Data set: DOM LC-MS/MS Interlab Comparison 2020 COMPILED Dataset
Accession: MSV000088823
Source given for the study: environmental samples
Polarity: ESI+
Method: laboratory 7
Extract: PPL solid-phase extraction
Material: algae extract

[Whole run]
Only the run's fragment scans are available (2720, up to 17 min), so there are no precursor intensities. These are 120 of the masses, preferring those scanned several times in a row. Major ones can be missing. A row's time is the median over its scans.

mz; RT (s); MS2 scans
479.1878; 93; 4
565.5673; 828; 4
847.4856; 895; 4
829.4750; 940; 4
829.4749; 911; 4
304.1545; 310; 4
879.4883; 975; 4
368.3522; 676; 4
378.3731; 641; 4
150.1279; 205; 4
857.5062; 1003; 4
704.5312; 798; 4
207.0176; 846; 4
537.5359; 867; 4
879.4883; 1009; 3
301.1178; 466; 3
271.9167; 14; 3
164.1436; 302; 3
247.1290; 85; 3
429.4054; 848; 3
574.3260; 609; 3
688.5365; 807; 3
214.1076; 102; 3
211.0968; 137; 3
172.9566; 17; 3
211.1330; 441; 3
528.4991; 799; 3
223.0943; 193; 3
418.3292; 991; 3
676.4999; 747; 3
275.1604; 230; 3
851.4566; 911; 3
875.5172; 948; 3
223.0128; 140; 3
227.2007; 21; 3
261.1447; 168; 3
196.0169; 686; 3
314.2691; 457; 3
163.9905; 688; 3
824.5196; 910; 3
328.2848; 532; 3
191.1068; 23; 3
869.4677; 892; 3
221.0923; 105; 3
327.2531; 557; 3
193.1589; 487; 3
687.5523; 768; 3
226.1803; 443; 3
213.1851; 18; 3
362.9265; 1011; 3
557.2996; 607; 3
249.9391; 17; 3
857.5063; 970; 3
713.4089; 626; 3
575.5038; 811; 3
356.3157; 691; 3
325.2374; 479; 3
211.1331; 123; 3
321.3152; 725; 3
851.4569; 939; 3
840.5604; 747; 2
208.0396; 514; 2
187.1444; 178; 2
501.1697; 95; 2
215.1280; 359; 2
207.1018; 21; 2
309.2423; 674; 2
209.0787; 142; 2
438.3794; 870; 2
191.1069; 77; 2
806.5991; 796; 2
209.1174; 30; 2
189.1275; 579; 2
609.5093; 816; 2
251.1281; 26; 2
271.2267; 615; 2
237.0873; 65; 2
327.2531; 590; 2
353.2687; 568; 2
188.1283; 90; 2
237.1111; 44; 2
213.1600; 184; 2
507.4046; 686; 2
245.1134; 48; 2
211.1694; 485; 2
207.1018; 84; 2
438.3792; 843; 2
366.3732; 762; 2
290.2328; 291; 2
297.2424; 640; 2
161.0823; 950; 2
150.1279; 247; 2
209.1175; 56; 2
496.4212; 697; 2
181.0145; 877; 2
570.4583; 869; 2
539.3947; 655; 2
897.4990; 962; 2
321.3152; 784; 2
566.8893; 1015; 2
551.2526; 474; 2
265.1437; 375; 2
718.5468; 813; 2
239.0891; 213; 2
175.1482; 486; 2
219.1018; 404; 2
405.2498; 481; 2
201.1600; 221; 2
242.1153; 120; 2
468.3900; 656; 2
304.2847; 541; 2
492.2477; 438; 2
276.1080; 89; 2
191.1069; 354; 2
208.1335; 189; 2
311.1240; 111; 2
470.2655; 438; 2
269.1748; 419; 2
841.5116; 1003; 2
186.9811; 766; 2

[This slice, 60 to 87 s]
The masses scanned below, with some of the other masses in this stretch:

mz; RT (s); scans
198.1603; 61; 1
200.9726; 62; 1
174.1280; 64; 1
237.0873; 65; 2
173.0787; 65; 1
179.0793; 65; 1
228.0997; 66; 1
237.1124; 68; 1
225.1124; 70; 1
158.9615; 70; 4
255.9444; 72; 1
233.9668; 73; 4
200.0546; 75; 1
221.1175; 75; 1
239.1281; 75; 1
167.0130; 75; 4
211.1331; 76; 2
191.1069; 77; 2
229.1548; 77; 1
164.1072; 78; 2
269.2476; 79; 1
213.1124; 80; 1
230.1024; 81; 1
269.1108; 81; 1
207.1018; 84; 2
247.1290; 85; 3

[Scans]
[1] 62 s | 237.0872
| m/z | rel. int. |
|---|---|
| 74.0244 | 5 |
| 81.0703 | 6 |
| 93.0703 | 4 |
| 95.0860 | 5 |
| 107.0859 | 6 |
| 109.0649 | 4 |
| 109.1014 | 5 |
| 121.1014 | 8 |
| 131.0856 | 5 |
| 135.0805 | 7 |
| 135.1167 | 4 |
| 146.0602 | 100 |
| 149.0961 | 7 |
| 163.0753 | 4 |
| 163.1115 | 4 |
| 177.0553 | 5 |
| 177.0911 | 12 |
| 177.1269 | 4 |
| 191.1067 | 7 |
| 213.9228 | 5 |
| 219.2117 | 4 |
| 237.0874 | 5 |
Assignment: Ion formula probably C11H13N2O4+. Confidence 0.68.
Candidates for C11H12N2O4 [M+H]+, with the chance of each:
  0.26 Formylkynurenine, NC(CC(=O)c1ccccc1NC=O)C(=O)O
  0.74 none of these
Peak formulas, by exact mass:
  237.0874 = C11H13N2O4+ (precursor)
  177.0553 = C10H9O3+ loss of CH4N2O
  163.0753 = C10H11O2+ loss of CH2N2O2
  149.0961 = C10H13O+ loss of CN2O3
  146.0602 = C9H8NO+ loss of C2H5NO3
  135.0805 = C9H11O+ loss of C2H2N2O3
  131.0856 = C10H11+ loss of CH2N2O4
  121.1014 = C9H13+ loss of C2N2O4
  109.1014 = C8H13+ loss of C3N2O4
  109.0649 = C7H9O+ loss of C4H4N2O3
  107.0859 = C8H11+ loss of C3H2N2O4
  95.0860 = C7H11+ loss of C4H2N2O4
  93.0703 = C7H9+ loss of C4H4N2O4
  81.0703 = C6H9+ loss of C5H4N2O4
  74.0244 = C2H4NO2+ loss of C9H9NO2

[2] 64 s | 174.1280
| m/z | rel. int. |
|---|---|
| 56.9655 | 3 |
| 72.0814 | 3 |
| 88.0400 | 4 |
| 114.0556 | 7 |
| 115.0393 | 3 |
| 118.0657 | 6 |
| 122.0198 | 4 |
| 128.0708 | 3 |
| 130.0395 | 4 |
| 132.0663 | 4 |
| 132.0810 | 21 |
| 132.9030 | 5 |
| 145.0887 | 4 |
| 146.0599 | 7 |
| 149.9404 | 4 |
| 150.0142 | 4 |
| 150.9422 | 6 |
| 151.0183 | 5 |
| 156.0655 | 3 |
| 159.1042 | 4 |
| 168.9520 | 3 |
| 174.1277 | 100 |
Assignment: Likely formula C12H15N ([M+H]+, ion C12H16N+).

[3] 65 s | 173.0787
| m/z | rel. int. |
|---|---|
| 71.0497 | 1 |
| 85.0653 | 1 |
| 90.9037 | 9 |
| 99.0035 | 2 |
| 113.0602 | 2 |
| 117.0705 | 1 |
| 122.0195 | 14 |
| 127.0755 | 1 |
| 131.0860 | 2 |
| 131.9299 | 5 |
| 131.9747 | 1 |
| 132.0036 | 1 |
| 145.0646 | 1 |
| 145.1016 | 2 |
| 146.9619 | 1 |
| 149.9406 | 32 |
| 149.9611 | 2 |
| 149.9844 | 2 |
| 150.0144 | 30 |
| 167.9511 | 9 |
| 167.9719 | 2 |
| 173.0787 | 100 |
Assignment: Reads as inorganic or metal-containing ion. A better scan would help confirm this. Confidence 0.78.

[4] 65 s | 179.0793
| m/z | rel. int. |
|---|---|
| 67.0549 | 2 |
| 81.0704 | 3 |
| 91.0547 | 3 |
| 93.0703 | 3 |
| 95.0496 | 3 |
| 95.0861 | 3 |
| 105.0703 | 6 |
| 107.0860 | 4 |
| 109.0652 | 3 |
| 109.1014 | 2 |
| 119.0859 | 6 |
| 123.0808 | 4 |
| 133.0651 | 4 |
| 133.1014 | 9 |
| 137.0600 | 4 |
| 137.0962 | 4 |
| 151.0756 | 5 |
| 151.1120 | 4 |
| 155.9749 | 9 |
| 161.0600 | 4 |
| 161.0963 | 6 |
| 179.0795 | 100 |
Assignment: Composition C7H12N2NaO2+; not identified further. Another ion of the same compound would help confirm this.

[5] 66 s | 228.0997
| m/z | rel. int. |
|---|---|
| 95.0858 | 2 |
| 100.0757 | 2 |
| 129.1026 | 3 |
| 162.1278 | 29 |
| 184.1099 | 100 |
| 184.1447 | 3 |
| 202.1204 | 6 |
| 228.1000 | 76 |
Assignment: Likely formula C12H15NO2 ([M+Na]+, ion C12H15NNaO2+). Another ion of the same compound would help confirm this. Confidence 0.78.
Peak formulas, by exact mass:
  228.1000 = C12H15NNaO2+ (precursor)
  184.1099 = C11H15NNa+ loss of CO2

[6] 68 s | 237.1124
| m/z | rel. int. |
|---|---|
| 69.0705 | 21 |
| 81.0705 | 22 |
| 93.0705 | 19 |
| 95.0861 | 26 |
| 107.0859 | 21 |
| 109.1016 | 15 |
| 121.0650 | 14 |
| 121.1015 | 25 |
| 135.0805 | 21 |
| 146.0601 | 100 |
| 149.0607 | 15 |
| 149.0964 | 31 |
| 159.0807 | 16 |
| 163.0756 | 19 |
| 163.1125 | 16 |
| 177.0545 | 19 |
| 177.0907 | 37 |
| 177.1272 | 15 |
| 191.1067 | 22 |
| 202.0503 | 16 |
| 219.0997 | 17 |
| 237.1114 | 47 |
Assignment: Composition C13H17O4+; not identified further. Confidence 0.98.
Peak formulas, by exact mass:
  237.1114 = C13H17O4+ (precursor)
  191.1067 = C12H15O2+ loss of CH2O2
  177.0907 = C11H13O2+ loss of C2H4O2
  177.0545 = C10H9O3+ loss of C3H8O
  163.1125 = C11H15O+ loss of C2H2O3
  163.0756 = C10H11O2+ loss of C3H6O2
  159.0807 = C11H11O+ loss of C2H6O3
  149.0964 = C10H13O+ loss of C3H4O3
  149.0607 = C9H9O2+ loss of C4H8O2
  135.0805 = C9H11O+ loss of C4H6O3
  121.1015 = C9H13+ loss of C4H4O4
  121.0650 = C8H9O+ loss of C5H8O3
  109.1016 = C8H13+ loss of C5H4O4
  107.0859 = C8H11+ loss of C5H6O4
  95.0861 = C7H11+ loss of C6H6O4
  93.0705 = C7H9+ loss of C6H8O4
  81.0705 = C6H9+ loss of C7H8O4
  69.0705 = C5H9+ loss of C8H8O4

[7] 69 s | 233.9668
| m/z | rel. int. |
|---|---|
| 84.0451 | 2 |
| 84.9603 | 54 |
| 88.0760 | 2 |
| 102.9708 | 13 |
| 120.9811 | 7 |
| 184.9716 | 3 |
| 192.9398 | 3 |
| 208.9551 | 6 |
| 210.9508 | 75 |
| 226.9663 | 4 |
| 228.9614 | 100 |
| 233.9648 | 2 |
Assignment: Reads as inorganic or metal-containing ion. Confidence 0.80.

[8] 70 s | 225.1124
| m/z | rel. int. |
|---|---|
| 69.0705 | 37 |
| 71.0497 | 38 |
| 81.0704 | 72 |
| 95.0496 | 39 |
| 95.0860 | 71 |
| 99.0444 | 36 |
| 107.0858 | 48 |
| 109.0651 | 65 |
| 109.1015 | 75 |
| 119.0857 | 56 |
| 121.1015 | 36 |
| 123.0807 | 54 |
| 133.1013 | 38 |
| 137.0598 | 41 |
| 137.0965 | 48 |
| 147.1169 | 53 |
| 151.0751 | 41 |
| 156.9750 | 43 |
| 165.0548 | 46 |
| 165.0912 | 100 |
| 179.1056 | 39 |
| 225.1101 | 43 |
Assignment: Composition C12H17O4+; not identified further. Confidence 1.00.
Peak formulas, by exact mass:
  165.0912 = C10H13O2+ loss of C2H4O2
  165.0548 = C9H9O3+ loss of C3H8O
  151.0751 = C9H11O2+ loss of C3H6O2
  147.1169 = C11H15+ loss of CH2O4
  137.0965 = C9H13O+ loss of C3H4O3
  137.0598 = C8H9O2+ loss of C4H8O2
  133.1013 = C10H13+ loss of C2H4O4
  123.0807 = C8H11O+ loss of C4H6O3
  121.1015 = C9H13+ loss of C3H4O4
  119.0857 = C9H11+ loss of C3H6O4
  109.1015 = C8H13+ loss of C4H4O4
  109.0651 = C7H9O+ loss of C5H8O3
  107.0858 = C8H11+ loss of C4H6O4
  99.0444 = C5H7O2+ loss of C7H10O2
  95.0860 = C7H11+ loss of C5H6O4
  95.0496 = C6H7O+ loss of C6H10O3
  81.0704 = C6H9+ loss of C6H8O4
  71.0497 = C4H7O+ loss of C8H10O3
  69.0705 = C5H9+ loss of C7H8O4

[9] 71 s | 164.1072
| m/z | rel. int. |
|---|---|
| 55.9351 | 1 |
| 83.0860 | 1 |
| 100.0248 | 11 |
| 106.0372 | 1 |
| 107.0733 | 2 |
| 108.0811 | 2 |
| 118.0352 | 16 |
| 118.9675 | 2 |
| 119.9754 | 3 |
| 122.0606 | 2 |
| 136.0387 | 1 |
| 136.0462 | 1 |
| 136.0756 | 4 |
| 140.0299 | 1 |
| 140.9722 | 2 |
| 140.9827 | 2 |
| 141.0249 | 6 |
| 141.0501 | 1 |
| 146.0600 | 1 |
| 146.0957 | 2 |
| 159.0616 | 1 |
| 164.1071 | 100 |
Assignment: Ion formula probably C10H14NO+.

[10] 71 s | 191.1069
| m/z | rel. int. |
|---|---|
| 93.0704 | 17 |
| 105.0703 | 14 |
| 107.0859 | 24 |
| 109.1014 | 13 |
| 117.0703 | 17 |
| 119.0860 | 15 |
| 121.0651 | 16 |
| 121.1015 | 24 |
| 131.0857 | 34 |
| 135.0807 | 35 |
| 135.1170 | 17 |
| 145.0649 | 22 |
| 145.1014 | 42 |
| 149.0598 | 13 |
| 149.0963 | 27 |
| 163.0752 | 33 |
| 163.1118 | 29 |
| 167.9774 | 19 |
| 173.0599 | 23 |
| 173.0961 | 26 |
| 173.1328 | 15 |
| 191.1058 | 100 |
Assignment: Composition C12H15O2+; not identified further. Confidence 1.00.
Peak formulas, by exact mass:
  191.1058 = C12H15O2+ (precursor)
  173.0961 = C12H13O+ loss of H2O
  163.1118 = C11H15O+ loss of CO
  163.0752 = C10H11O2+ loss of C2H4
  149.0963 = C10H13O+ loss of C2H2O
  149.0598 = C9H9O2+ loss of C3H6
  145.1014 = C11H13+ loss of CH2O2
  145.0649 = C10H9O+ loss of C2H6O
  135.1170 = C10H15+ loss of C2O2
  135.0807 = C9H11O+ loss of C3H4O
  131.0857 = C10H11+ loss of C2H4O2
  121.1015 = C9H13+ loss of C3H2O2
  121.0651 = C8H9O+ loss of C4H6O
  119.0860 = C9H11+ loss of C3H4O2
  117.0703 = C9H9+ loss of C3H6O2
  109.1014 = C8H13+ loss of C4H2O2
  107.0859 = C8H11+ loss of C4H4O2
  105.0703 = C8H9+ loss of C4H6O2
  93.0704 = C7H9+ loss of C5H6O2

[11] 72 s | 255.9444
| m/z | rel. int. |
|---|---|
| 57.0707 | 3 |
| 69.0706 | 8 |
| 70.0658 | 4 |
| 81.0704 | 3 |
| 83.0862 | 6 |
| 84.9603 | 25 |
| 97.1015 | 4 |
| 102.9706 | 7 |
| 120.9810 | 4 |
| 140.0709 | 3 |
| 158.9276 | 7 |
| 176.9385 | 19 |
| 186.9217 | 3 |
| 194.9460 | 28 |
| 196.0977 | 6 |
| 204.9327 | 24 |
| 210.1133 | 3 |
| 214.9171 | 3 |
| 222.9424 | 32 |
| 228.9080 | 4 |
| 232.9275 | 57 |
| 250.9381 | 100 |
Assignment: Reads as inorganic or metal-containing ion. Confidence 0.80.

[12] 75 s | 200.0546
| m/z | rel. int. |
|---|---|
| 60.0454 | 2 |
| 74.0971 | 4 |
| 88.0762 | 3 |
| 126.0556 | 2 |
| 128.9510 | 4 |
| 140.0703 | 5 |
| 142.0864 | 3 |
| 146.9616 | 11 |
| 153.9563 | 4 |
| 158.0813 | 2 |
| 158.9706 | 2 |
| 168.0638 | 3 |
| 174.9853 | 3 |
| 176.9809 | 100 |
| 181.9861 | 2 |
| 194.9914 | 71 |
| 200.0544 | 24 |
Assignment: Ion formula probably C7H7N5NaO+. Another ion of the same compound would help confirm this.

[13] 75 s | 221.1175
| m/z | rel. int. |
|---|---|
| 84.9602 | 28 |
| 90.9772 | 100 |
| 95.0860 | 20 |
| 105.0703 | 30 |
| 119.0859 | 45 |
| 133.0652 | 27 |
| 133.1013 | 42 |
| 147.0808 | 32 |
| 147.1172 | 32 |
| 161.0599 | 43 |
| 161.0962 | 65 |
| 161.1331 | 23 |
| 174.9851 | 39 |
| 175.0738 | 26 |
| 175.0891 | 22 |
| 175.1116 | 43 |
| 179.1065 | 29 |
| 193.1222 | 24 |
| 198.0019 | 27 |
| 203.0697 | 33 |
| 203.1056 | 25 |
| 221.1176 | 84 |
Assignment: Composition C13H17O3+; not identified further. Confidence 1.00.
Peak formulas, by exact mass:
  221.1176 = C13H17O3+ (precursor)
  193.1222 = C12H17O2+ loss of CO
  179.1065 = C11H15O2+ loss of C2H2O
  175.1116 = C12H15O+ loss of CH2O2
  161.0962 = C11H13O+ loss of C2H4O2
  161.0599 = C10H9O2+ loss of C3H8O
  147.1172 = C11H15+ loss of C2H2O3
  147.0808 = C10H11O+ loss of C3H6O2
  133.1013 = C10H13+ loss of C3H4O3
  133.0652 = C9H9O+ loss of C4H8O2
  119.0859 = C9H11+ loss of C4H6O3
  105.0703 = C8H9+ loss of C5H8O3
  95.0860 = C7H11+ loss of C6H6O3

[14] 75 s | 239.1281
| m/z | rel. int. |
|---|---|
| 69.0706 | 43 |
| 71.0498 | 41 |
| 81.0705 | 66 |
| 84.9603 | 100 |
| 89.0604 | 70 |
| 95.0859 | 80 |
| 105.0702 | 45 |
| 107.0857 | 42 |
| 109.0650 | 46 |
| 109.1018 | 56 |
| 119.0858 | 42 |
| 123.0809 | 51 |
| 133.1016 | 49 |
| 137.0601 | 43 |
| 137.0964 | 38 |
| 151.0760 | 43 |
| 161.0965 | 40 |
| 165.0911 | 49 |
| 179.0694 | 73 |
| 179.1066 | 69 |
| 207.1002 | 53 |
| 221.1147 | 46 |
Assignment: Likely formula C13H18O4 ([M+H]+, ion C13H19O4+). Confidence 0.89.
Peak formulas, by exact mass:
  179.1066 = C11H15O2+ loss of C2H4O2
  165.0911 = C10H13O2+ loss of C3H6O2
  161.0965 = C11H13O+ loss of C2H6O3
  151.0760 = C9H11O2+ loss of C4H8O2
  137.0964 = C9H13O+ loss of C4H6O3
  137.0601 = C8H9O2+ loss of C5H10O2
  133.1016 = C10H13+ loss of C3H6O4
  123.0809 = C8H11O+ loss of C5H8O3
  119.0858 = C9H11+ loss of C4H8O4
  109.1018 = C8H13+ loss of C5H6O4
  109.0650 = C7H9O+ loss of C6H10O3
  107.0857 = C8H11+ loss of C5H8O4
  105.0702 = C8H9+ loss of C5H10O4
  95.0859 = C7H11+ loss of C6H8O4
  89.0604 = C4H9O2+ loss of C9H10O2
  81.0705 = C6H9+ loss of C7H10O4
  71.0498 = C4H7O+ loss of C9H12O3
  69.0706 = C5H9+ loss of C8H10O4

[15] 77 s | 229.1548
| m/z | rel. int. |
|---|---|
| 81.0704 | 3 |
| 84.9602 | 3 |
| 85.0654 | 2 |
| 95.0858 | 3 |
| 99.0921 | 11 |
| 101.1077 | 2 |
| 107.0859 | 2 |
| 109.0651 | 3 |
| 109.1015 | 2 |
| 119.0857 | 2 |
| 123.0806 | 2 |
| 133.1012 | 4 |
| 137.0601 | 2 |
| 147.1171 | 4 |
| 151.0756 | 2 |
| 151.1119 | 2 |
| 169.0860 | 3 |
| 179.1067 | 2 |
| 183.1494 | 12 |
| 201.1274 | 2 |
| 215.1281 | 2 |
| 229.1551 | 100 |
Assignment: Ion formula probably C11H21N2O3+. Another ion of the same compound would help confirm this. Confidence 0.67.
Peak formulas, by exact mass:
  229.1551 = C11H21N2O3+ (precursor)
  183.1494 = C10H19N2O+ loss of CH2O2
  169.0860 = C9H13O3+ loss of C2H8N2
  151.1119 = C10H15O+ loss of CH6N2O2
  151.0756 = C9H11O2+
  137.0601 = C8H9O2+
  133.1012 = C10H13+
  123.0806 = C8H11O+ loss of C3H10N2O2
  119.0857 = C9H11+
  109.1015 = C8H13+ loss of C3H8N2O3
  109.0651 = C7H9O+ loss of C4H12N2O2
  107.0859 = C8H11+ loss of C3H10N2O3
  101.1077 = C5H13N2+ loss of C6H8O3
  99.0921 = C5H11N2+ loss of C6H10O3
  95.0858 = C7H11+ loss of C4H10N2O3
  85.0654 = C5H9O+ loss of C6H12N2O2
  81.0704 = C6H9+ loss of C5H12N2O3

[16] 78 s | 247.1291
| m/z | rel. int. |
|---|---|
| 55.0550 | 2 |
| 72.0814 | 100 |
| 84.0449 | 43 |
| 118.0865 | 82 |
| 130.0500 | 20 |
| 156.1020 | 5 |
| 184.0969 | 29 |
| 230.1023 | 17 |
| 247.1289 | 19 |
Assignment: Likely gamma-glutamylvaline, CC(C)C(NC(=O)CCC(N)C(=O)O)C(=O)O (C10H18N2O5, [M+H]+). Confidence 0.71. Likely class: Carboxylic acids and derivatives.
Candidates for C10H18N2O5 [M+H]+, with the chance of each:
  0.71 gamma-glutamylvaline, CC(C)C(NC(=O)CCC(N)C(=O)O)C(=O)O
  0.04 2-amino-5-[[(1S)-1-carboxybutyl]amino]-5-oxopentanoic acid, CCCC(NC(=O)CCC(N)C(=O)O)C(=O)O
  0.25 none of these
Peak formulas, by exact mass:
  247.1289 = C10H19N2O5+ (precursor)
  230.1023 = C10H16NO5+ loss of NH3
  184.0969 = C9H14NO3+ loss of CH5NO2
  156.1020 = C8H14NO2+ loss of C2H5NO3
  130.0500 = C5H8NO3+ (*C(=O)CCC(N)C(=O)O)
  118.0865 = C5H12NO2+ (*NC(C(=O)O)C(C)C)
  84.0449 = C4H6NO+ loss of C6H13NO4
  72.0814 = C4H10N+ valine immonium

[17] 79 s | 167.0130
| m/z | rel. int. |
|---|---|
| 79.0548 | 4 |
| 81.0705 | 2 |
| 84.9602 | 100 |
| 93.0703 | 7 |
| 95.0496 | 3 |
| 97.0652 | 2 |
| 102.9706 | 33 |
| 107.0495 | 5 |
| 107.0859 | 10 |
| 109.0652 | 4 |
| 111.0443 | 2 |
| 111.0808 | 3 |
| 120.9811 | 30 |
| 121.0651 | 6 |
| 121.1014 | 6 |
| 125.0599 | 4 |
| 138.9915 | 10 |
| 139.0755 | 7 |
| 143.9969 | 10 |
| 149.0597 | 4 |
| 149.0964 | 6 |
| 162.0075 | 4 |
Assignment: Reads as calcium adduct ion (CaC5H7N2O2+). Confidence 0.54.

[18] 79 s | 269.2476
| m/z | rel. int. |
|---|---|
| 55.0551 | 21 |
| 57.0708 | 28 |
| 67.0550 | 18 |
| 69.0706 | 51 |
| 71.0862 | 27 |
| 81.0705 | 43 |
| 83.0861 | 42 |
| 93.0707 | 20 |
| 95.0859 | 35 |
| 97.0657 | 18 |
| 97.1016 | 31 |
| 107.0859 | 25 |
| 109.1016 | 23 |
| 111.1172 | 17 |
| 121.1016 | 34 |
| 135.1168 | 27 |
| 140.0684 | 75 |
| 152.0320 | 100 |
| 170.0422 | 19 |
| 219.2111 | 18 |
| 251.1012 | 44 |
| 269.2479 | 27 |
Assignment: Composition C17H33O2+; not identified further. Confidence 0.99.
Peak formulas, by exact mass:
  269.2479 = C17H33O2+ (precursor)
  219.2111 = C16H27+
  135.1168 = C10H15+
  121.1016 = C9H13+
  111.1172 = C8H15+ loss of C9H18O2
  109.1016 = C8H13+ loss of C9H20O2
  107.0859 = C8H11+
  97.1016 = C7H13+ loss of C10H20O2
  97.0657 = C6H9O+ loss of C11H24O
  95.0859 = C7H11+ loss of C10H22O2
  93.0707 = C7H9+
  83.0861 = C6H11+ loss of C11H22O2
  81.0705 = C6H9+ loss of C11H24O2
  71.0862 = C5H11+ loss of C12H22O2
  69.0706 = C5H9+
  67.0550 = C5H7+
  57.0708 = C4H9+
  55.0551 = C4H7+

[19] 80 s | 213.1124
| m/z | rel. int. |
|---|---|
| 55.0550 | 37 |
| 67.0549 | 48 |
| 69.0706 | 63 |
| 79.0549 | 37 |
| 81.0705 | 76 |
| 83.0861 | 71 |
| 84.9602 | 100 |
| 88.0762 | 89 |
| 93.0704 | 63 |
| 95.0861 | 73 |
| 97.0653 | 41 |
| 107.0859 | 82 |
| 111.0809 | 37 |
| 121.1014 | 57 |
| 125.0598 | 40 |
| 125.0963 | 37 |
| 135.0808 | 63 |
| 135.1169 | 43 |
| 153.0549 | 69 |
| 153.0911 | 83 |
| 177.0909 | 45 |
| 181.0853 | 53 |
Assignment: Losses from the precursor: 2 H2O to 177.0909, C2H4O2 to 153.0911, C5H8O4 to 81.0705, C6H10O4 to 67.0549. Fragments with one fitting formula: 153.0549 C8H9O3+, 135.1169 C10H15+, 135.0808 C9H11O+, 125.0963 C8H13O+, 125.0598 C7H9O2+, 121.1014 C9H13+, 111.0809 C7H11O+, 107.0859 C8H11+, 97.0653 C6H9O+, 95.0861 C7H11+, 93.0704 C7H9+, 88.0762 C4H10NO+, 83.0861 C6H11+, 81.0705 C6H9+, 79.0549 C6H7+, 69.0706 C5H9+, 67.0549 C5H7+. Formula: undetermined. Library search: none.

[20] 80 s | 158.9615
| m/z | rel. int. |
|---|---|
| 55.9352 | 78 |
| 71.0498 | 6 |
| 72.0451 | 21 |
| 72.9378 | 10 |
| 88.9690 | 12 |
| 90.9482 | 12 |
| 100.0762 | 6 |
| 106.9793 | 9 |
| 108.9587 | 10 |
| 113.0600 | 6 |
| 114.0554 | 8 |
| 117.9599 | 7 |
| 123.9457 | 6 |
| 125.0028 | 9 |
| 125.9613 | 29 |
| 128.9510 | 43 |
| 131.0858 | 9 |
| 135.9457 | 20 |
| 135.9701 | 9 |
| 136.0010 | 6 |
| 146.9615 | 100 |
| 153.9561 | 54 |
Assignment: Reads as salt cluster ion. Confidence 0.97.

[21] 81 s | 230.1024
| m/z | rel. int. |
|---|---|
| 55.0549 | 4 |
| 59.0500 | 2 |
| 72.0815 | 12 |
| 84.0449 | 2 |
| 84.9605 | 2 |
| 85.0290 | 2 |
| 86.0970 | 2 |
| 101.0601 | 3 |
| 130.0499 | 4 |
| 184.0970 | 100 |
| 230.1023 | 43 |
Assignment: Appears at about the same time as scan 16, and together they fit one molecule, C10H18N2O5, as [M+H]+ there and [M+H-NH3]+ here. So this ion is probably C10H16NO5+.
Peak formulas, by exact mass:
  230.1023 = C10H16NO5+ (precursor)
  184.0970 = C9H14NO3+ loss of CH2O2
  72.0815 = C4H10N+ loss of C6H6O5

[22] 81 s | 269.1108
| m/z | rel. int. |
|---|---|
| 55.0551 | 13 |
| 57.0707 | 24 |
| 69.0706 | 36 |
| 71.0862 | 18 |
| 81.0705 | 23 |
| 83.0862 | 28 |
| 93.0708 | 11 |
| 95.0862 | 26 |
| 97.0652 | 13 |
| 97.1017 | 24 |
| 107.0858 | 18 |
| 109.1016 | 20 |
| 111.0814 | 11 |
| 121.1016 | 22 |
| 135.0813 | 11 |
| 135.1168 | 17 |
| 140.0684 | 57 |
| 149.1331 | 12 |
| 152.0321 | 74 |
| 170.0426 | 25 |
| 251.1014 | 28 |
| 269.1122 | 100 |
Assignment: Elutes with scan 16, and the two masses fit one molecule, C10H18N2O5, as [M+H]+ there and [M+Na]+ here. So this ion is probably C10H18N2NaO5+.
Candidates for C10H18N2O5 [M+Na]+, with the chance of each:
  0.07 gamma-glutamylvaline, CC(C)C(NC(=O)CCC(N)C(=O)O)C(=O)O
  0.05 CC(C)C(N)C(=O)OC(=O)CCC(N)C(=O)O
  0.88 none of these
Peak formulas, by exact mass:
  269.1122 = C10H18N2NaO5+ (precursor)
  251.1014 = C10H16N2NaO4+ loss of H2O
  170.0426 = C5H9NNaO4+ loss of C5H9NO
  152.0321 = C5H7NNaO3+ loss of C5H11NO2
  140.0684 = C5H11NNaO2+ loss of C5H7NO3
  135.1168 = C10H15+ loss of H3N2NaO5
  135.0813 = C9H11O+
  121.1016 = C9H13+ loss of CH5N2NaO5
  111.0814 = C7H11O+ loss of C3H7N2NaO4
  109.1016 = C8H13+ loss of C2H5N2NaO5
  107.0858 = C8H11+ loss of C2H7N2NaO5
  97.1017 = C7H13+ loss of C3H5N2NaO5
  97.0652 = C6H9O+ loss of C4H9N2NaO4
  95.0862 = C7H11+ loss of C3H7N2NaO5
  93.0708 = C7H9+ loss of C3H9N2NaO5
  83.0862 = C6H11+ loss of C4H7N2NaO5
  81.0705 = C6H9+ loss of C4H9N2NaO5
  71.0862 = C5H11+ loss of C5H7N2NaO5
  69.0706 = C5H9+
  57.0707 = C4H9+
  55.0551 = C4H7+

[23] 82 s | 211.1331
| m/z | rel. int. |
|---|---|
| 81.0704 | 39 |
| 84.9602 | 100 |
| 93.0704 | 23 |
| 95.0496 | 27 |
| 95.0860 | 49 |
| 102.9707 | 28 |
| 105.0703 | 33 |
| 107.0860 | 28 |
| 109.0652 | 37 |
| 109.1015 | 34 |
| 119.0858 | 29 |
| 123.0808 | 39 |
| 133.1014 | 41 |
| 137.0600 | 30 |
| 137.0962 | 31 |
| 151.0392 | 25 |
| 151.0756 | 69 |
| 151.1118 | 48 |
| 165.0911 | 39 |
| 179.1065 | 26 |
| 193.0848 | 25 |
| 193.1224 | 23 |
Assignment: Likely formula C12H18O3 ([M+H]+, ion C12H19O3+). Confidence 0.75.
Peak formulas, by exact mass:
  193.1224 = C12H17O2+ loss of H2O
  179.1065 = C11H15O2+ loss of CH4O
  165.0911 = C10H13O2+ loss of C2H6O
  151.1118 = C10H15O+ loss of C2H4O2
  151.0756 = C9H11O2+ loss of C3H8O
  137.0962 = C9H13O+ loss of C3H6O2
  137.0600 = C8H9O2+ loss of C4H10O
  133.1014 = C10H13+ loss of C2H6O3
  123.0808 = C8H11O+ loss of C4H8O2
  119.0858 = C9H11+ loss of C3H8O3
  109.1015 = C8H13+ loss of C4H6O3
  109.0652 = C7H9O+ loss of C5H10O2
  107.0860 = C8H11+ loss of C4H8O3
  105.0703 = C8H9+ loss of C4H10O3
  95.0860 = C7H11+ loss of C5H8O3
  95.0496 = C6H7O+ loss of C6H12O2
  93.0704 = C7H9+ loss of C5H10O3
  81.0704 = C6H9+ loss of C6H10O3

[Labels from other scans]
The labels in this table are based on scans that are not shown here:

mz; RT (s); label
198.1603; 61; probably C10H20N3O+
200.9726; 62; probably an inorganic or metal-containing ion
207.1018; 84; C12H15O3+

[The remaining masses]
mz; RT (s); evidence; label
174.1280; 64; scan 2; probably C12H15N [M+H]+
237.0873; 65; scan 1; tentatively C11H13N2O4+
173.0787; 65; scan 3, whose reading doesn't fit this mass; no label
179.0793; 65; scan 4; probably C7H12N2NaO2+
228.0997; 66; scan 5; probably C12H15NO2 [M+Na]+
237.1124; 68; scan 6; C13H17O4+
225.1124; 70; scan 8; C12H17O4+
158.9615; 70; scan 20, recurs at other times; probably a salt cluster ion (perhaps background, or a peak's tail)
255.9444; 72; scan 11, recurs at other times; probably an inorganic or metal-containing ion (perhaps background, or a peak's tail)
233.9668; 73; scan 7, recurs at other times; probably an inorganic or metal-containing ion (perhaps background, or a peak's tail)
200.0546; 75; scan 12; tentatively C7H7N5NaO+
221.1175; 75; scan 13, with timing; probably [M+H-H2O]+ of the molecule that gives 239.1281 (C13H18O4)
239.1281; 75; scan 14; probably C13H18O4 [M+H]+
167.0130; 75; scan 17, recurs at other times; probably a calcium adduct ion (perhaps background, or a peak's tail)
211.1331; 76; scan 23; probably C12H18O3 [M+H]+
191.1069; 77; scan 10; C12H15O2+
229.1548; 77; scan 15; tentatively C11H21N2O3+
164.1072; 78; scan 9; tentatively C10H14NO+
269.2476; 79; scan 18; C17H33O2+
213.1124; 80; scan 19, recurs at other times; no label (perhaps background, or a peak's tail)
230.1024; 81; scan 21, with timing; probably [M+H-NH3]+ of the molecule that gives 247.1290 (likely gamma-glutamylvaline)
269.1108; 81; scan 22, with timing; probably [M+Na]+ of the molecule that gives 247.1290 (likely gamma-glutamylvaline)
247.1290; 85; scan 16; likely gamma-glutamylvaline, C10H18N2O5 [M+H]+

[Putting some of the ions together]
- At 75 s, 2 masses probably come from one molecule, C13H18O4: 239.1281 [M+H]+ and 221.1175 [M+H-H2O]+.
- At 85 s, 3 masses probably come from one molecule, likely gamma-glutamylvaline (C10H18N2O5): 247.1290 [M+H]+, 269.1108 [M+Na]+ and 230.1024 [M+H-NH3]+.